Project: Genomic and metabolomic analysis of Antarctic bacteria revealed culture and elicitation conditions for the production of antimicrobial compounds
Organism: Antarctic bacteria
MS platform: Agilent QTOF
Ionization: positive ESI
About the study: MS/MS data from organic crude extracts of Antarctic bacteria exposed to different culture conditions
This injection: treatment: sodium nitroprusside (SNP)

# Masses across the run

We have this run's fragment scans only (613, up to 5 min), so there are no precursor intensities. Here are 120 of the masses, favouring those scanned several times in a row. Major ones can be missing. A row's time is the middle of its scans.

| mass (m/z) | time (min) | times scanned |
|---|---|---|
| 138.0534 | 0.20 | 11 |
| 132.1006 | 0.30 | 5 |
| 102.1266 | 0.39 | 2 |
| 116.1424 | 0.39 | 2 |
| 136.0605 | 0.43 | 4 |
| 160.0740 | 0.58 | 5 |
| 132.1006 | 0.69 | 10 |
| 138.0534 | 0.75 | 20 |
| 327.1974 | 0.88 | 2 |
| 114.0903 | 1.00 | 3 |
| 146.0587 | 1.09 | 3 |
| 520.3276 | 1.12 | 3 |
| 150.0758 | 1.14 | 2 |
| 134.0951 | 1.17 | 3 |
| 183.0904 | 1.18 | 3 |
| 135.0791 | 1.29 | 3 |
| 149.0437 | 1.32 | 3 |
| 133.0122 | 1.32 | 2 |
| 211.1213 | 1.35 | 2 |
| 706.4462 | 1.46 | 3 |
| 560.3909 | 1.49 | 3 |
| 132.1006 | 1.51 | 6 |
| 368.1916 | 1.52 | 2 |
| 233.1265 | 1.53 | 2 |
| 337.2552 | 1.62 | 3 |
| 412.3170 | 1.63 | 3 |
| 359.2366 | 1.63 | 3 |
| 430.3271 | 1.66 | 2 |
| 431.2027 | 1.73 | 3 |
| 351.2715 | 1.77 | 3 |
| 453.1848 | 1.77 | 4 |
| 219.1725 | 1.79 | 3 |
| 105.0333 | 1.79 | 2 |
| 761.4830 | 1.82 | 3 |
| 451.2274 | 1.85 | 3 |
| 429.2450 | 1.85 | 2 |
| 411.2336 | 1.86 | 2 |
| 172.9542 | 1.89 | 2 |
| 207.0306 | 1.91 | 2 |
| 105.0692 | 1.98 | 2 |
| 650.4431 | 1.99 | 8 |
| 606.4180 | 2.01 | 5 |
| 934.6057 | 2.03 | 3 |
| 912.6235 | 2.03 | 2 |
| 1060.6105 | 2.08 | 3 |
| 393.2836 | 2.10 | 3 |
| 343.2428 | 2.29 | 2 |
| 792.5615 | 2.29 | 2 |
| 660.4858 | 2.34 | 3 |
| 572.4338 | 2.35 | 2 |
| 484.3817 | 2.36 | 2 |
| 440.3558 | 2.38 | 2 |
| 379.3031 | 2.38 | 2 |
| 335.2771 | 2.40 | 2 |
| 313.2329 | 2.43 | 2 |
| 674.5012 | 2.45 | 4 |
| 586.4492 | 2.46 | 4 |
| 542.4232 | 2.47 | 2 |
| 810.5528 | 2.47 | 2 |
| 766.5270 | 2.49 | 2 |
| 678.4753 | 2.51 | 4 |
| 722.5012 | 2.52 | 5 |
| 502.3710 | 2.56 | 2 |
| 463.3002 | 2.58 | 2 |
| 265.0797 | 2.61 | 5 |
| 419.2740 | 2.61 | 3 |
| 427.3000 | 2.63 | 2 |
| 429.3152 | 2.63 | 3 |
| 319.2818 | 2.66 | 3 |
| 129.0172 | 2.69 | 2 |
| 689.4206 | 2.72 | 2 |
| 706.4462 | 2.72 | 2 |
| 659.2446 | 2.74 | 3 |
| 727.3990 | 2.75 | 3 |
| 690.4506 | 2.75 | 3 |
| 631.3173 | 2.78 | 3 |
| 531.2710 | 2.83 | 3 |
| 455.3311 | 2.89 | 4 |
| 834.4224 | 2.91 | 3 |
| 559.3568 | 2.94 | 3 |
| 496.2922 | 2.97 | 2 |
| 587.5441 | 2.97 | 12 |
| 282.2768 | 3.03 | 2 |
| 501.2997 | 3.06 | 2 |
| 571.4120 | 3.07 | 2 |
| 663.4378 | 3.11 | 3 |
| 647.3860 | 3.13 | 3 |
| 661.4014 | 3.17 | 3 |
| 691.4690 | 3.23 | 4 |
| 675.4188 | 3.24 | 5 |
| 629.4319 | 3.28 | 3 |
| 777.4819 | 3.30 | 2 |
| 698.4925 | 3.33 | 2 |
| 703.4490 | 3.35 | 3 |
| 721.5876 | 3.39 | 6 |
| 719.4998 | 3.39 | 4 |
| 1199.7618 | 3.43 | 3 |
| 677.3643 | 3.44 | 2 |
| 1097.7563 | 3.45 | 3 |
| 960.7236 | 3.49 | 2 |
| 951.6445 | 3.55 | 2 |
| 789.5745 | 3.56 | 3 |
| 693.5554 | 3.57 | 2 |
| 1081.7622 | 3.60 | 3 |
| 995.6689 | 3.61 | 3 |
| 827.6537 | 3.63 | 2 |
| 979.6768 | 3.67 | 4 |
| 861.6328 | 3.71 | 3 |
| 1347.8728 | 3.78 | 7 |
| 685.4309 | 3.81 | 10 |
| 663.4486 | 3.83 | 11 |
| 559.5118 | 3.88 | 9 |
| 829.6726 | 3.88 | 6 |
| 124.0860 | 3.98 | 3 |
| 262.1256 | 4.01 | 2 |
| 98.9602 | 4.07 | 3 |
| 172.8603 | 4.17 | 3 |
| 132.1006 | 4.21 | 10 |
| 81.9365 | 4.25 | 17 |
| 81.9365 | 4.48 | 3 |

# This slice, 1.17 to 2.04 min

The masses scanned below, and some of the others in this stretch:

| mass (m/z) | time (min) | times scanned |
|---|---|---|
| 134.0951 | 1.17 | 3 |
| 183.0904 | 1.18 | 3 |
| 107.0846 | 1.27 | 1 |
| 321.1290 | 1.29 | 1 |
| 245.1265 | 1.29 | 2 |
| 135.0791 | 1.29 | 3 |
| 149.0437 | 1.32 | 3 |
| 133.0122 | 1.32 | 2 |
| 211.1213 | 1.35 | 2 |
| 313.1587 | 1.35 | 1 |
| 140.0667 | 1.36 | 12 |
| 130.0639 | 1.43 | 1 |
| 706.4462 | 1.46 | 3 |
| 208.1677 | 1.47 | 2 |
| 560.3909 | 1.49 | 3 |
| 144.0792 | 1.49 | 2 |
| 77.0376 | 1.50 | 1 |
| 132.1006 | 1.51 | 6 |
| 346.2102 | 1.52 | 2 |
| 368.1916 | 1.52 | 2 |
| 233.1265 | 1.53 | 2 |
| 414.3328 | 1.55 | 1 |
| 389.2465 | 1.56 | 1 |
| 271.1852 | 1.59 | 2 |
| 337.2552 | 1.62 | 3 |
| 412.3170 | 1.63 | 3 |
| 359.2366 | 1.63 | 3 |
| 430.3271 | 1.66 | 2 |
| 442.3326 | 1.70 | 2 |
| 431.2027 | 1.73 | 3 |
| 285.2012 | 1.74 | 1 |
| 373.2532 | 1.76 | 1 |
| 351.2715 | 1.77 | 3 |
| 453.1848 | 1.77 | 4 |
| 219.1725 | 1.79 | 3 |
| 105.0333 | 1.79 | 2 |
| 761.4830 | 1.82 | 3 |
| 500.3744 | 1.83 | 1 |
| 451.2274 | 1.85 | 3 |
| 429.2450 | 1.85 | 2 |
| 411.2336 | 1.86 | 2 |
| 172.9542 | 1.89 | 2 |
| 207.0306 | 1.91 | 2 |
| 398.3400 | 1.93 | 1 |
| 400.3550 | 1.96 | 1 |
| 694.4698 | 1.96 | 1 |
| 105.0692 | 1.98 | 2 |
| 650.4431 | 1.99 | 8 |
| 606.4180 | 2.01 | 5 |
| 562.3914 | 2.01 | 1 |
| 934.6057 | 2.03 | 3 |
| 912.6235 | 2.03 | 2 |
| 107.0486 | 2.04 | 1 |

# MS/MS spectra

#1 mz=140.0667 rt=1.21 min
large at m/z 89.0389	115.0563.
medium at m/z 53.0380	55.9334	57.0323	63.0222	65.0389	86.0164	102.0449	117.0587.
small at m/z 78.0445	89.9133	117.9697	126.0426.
Ion formula probably C5H11NNaO2+. A better scan would help confirm this. Some main peaks are unassigned, so the spectrum may be mixed.

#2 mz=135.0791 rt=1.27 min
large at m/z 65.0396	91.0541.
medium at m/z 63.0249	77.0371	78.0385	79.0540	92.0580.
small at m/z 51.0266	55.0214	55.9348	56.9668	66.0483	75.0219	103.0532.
Ion formula probably C9H11O+. Confidence 0.83.
Peaks: 65.0396: C5H5+ (C4H6O lost) | 77.0371: C6H5+ (C3H6O lost) | 79.0540: C6H7+ (C3H4O lost) | 91.0541: C7H7+ (C2H4O lost) | 103.0532: C8H7+ (CH4O lost)

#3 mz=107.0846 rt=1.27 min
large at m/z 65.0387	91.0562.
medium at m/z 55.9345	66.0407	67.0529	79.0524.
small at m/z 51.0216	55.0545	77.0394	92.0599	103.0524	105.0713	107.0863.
The ion is C8H11+. A better scan would help confirm this. Some main peaks are unassigned, so the spectrum may be mixed.

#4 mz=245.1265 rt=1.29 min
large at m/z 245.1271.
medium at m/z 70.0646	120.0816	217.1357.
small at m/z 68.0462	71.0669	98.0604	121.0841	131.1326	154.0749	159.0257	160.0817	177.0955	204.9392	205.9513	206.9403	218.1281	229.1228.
[M+H]+ of C14H16N2O2; a weak lead is cyclo(L-Phe-D-Pro), O=C1NC(Cc2ccccc2)C(=O)N2CCCC12 or something close to it.

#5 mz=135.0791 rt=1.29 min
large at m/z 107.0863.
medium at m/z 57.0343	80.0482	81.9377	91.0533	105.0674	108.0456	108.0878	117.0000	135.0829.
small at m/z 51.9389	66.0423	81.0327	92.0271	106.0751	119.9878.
Likely formula C9H10O ([M+H]+, ion C9H11O+).

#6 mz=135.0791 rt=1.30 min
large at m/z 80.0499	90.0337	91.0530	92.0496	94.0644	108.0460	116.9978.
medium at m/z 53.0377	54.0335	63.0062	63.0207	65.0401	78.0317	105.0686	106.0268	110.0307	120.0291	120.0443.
The ion is C9H11O+. A better scan would help confirm this. Some main peaks are unassigned, so the spectrum may be mixed.

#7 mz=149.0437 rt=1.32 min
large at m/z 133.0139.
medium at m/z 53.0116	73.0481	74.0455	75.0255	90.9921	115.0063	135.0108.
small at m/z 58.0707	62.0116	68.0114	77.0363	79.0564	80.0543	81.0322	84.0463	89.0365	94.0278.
Low-mass fragments fit 68.0114 C3H2NO+, 53.0116 C2HN2+. Formula candidates: C6H5N4O+ 0.25. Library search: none.

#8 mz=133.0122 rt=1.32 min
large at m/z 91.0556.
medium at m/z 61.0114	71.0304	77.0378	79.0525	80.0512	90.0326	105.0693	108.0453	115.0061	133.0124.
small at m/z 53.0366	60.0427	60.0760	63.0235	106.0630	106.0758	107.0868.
Ion formula probably C4H5O5+. A better scan would help confirm this. Some main peaks are unassigned, so the spectrum may be mixed.

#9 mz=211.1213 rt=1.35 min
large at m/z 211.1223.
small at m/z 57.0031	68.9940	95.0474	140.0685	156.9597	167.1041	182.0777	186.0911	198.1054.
The ion is C14H15N2+. A better scan would help confirm this.

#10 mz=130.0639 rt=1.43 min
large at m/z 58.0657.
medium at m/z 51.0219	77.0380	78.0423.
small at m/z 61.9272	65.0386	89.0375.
The ion is C9H8N+. A better scan would help confirm this.

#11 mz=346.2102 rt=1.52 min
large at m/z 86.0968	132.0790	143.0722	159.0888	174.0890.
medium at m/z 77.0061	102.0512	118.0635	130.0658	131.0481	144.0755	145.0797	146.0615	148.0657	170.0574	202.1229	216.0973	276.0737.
Likely formula C19H27N3O3 ([M+H]+, ion C19H28N3O3+). Confidence 0.89.
Ranked candidates for C19H27N3O3 [M+H]+: 0.20 CCOC(=O)C(CC(C)C)NC(=O)C(N)Cc1c[nH]c2ccccc12 | 0.08 CCOC(=O)C(Cc1c[nH]c2ccccc12)NC(=O)C(N)CC(C)C | 0.03 CC(C)(C)CC(C)(NC(=O)C(N)Cc1c[nH]c2ccccc12)C(=O)O | 0.69 other
Peaks: 86.0968: C5H12N+ | 118.0635: C8H8N+ | 130.0658: C9H8N+ | 131.0481: C9H7O+ | 132.0790: C9H10N+ | 144.0755: C5H10N3O2+ | 174.0890: C11H12NO+ (C8H16N2O2 lost) | 202.1229: C13H16NO+ (C6H12N2O2 lost)

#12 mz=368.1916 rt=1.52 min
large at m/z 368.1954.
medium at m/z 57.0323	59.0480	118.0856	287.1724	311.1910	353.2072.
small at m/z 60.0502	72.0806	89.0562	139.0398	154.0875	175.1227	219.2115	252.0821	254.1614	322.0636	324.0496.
Elutes with scan 11, and the two masses fit one molecule, C19H27N3O3, as [M+H]+ there and [M+Na]+ here. The ion is then C19H27N3NaO3+.
Peaks: 57.0323: C3H5O+ | 59.0480: C3H7O+ | 72.0806: C4H10N+ | 118.0856: C5H12NO2+ | 139.0398: C7H7O3+ | 175.1227: C11H15N2+ (C8H12NNaO3 lost) | 219.2115: C16H27+ (C3N3NaO3 lost) | 254.1614: C14H21N3Na+ (C5H6O3 lost) | 368.1954: precursor

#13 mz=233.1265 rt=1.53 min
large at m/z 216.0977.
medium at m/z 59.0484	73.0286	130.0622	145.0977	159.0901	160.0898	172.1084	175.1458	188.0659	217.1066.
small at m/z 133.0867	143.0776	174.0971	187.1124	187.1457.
Likely formula C13H16N2O2 ([M+H]+, ion C13H17N2O2+).

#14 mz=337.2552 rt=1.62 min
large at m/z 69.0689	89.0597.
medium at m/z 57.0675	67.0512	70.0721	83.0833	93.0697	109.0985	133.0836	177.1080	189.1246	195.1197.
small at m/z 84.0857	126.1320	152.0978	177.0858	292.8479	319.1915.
Low-mass fragments fit 93.0697 C7H9+, 89.0597 C4H9O2+, 69.0689 C5H9+. Formula: undetermined. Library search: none.

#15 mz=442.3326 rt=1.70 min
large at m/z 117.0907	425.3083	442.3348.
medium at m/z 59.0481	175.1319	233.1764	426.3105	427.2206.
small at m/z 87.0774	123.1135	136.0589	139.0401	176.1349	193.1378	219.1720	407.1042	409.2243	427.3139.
The ion is C21H48NO8+. Confidence 0.98. Likely class: Organooxygen compounds.
Peaks: 59.0481: C3H7O+ | 117.0907: C6H13O2+ | 139.0401: C7H7O3+ | 175.1319: C9H19O3+ | 219.1720: C15H23O+ | 425.3083: C21H45O8+ (NH3 lost) | 442.3348: precursor

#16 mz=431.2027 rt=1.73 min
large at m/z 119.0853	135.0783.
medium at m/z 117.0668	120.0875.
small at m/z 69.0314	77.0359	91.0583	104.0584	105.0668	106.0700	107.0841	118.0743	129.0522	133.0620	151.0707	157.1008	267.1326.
Low-mass fragments fit 157.1008 C12H13+, 119.0853 C9H11+. Formula: undetermined. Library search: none.

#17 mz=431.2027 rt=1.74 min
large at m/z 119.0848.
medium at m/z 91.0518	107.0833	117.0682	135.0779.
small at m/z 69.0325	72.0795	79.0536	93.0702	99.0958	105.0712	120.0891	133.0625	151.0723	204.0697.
Low-mass fragments fit 93.0702 C7H9+, 72.0795 C4H10N+. Formula: undetermined. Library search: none.

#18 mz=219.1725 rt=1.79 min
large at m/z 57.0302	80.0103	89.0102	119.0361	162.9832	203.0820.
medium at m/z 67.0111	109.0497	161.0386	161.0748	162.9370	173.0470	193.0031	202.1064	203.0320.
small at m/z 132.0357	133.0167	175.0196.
The ion is C15H23O+. A better scan would help confirm this.

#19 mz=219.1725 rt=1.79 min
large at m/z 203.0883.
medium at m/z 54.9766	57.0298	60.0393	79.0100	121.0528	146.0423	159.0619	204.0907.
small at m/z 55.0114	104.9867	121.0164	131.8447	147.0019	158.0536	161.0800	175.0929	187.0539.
The ion is C15H23O+. A better scan would help confirm this. Some main peaks are unassigned, so the spectrum may be mixed.

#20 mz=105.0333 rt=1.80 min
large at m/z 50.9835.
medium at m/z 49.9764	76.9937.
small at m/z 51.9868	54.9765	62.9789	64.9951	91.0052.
Ion formula probably C7H5O+. A better scan would help confirm this. Some main peaks are unassigned, so the spectrum may be mixed.

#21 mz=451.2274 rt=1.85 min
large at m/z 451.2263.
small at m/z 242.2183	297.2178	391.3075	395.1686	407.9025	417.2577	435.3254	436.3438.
The ion is C22H36NaO8+. This ion alone may not settle the call.

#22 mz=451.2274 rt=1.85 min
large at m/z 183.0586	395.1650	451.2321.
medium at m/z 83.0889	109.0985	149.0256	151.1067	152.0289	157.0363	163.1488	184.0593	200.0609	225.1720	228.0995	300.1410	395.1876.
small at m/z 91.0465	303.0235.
The ion is C22H36NaO8+. This ion alone may not settle the call.

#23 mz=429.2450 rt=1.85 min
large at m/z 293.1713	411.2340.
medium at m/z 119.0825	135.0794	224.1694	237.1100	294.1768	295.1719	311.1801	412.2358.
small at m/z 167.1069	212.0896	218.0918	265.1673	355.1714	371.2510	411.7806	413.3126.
Likely formula C22H36O8 ([M+H]+, ion C22H37O8+). A better scan would help confirm this. Confidence 0.85.
Peaks: 135.0794: C9H11O+ | 167.1069: C10H15O2+ | 237.1100: C13H17O4+ (C9H20O4 lost) | 293.1713: C17H25O4+ (C5H12O4 lost) | 295.1719: C13H27O7+ (C9H10O lost) | 355.1714: C18H27O7+ (C4H10O lost) | 411.2340: C22H35O7+ (H2O lost)

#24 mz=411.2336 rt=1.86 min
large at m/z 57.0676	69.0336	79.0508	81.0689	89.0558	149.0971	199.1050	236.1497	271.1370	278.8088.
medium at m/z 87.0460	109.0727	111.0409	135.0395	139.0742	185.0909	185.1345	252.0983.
Formula: undetermined. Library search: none.

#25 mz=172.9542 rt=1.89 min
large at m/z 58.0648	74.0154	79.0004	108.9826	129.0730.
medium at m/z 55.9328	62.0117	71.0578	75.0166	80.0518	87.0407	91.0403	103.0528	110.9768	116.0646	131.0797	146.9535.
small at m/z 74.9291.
Ion formula probably C7H3Cl2O+. May be an in-source fragment. Some main peaks are unassigned, so the spectrum may be mixed.

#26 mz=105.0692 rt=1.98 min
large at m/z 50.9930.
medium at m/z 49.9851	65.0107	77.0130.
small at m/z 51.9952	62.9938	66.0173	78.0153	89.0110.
The ion is C8H9+. A better scan would help confirm this. Some main peaks are unassigned, so the spectrum may be mixed.

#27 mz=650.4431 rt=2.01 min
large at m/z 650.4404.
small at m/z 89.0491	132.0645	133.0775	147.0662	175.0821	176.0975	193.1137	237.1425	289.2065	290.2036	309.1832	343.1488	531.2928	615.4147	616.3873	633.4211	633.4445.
Neutral losses: NH3 to 633.4211. Low-mass fragments fit 132.0645 C5H10NO3+. Formula: undetermined. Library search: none.

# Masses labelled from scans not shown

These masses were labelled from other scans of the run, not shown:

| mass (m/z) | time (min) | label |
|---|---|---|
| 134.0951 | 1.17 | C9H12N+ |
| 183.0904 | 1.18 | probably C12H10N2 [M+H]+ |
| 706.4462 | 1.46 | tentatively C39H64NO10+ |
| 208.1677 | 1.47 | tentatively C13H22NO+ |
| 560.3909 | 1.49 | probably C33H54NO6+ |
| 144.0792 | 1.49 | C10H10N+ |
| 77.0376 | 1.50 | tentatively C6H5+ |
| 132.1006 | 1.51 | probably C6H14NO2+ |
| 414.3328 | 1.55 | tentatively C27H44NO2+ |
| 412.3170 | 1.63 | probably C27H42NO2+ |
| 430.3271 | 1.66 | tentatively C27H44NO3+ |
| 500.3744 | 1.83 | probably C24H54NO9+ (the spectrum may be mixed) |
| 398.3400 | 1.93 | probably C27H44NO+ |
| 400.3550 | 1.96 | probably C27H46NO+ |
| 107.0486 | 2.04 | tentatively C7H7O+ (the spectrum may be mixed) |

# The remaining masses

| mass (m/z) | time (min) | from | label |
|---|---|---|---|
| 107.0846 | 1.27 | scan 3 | probably C8H11+ (the spectrum may be mixed) |
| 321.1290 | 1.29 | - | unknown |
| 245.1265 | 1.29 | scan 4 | tentatively cyclo(L-Phe-D-Pro) or an isomer, C14H16N2O2 [M+H]+ |
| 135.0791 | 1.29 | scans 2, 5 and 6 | probably C9H10O [M+H]+ |
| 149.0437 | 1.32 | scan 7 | unknown |
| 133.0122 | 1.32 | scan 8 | tentatively C4H5O5+ (the spectrum may be mixed) |
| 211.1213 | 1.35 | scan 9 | probably C14H15N2+ |
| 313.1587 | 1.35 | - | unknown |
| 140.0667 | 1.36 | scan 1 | tentatively C5H11NNaO2+ (the spectrum may be mixed) |
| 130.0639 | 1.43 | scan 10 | probably C9H8N+ |
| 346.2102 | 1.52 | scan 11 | probably C19H27N3O3 [M+H]+ |
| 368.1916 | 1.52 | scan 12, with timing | probably [M+Na]+ of the molecule that gives 346.2102 (C19H27N3O3) |
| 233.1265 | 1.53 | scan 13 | probably C13H16N2O2 [M+H]+ |
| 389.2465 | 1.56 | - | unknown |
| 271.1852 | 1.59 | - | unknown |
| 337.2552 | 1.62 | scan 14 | unknown |
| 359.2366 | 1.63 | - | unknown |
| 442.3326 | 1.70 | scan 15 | C21H48NO8+ |
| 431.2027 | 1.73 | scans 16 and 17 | unknown |
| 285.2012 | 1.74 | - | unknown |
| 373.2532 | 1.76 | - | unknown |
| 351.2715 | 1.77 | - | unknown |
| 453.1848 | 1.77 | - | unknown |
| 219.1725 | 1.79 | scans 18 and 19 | probably C15H23O+ |
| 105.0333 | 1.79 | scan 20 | tentatively C7H5O+ (the spectrum may be mixed) |
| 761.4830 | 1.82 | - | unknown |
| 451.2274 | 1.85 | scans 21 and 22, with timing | probably [M+Na]+ of the molecule that gives 429.2450 (C22H36O8) |
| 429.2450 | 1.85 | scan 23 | probably C22H36O8 [M+H]+ |
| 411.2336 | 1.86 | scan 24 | unknown |
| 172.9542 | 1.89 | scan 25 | tentatively C7H3Cl2O+ (the spectrum may be mixed) |
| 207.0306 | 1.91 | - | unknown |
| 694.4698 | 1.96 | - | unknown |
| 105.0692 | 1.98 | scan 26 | probably C8H9+ (the spectrum may be mixed) |
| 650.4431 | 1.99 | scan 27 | unknown |
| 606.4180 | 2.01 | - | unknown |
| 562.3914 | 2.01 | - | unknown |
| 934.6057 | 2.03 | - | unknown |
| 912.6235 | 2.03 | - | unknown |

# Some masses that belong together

- At 1.52 min, 2 masses probably come from one molecule, C19H27N3O3: 346.2102 [M+H]+ and 368.1916 [M+Na]+.
- At 1.85 min, 2 masses probably come from one molecule, C22H36O8: 429.2450 [M+H]+ and 451.2274 [M+Na]+.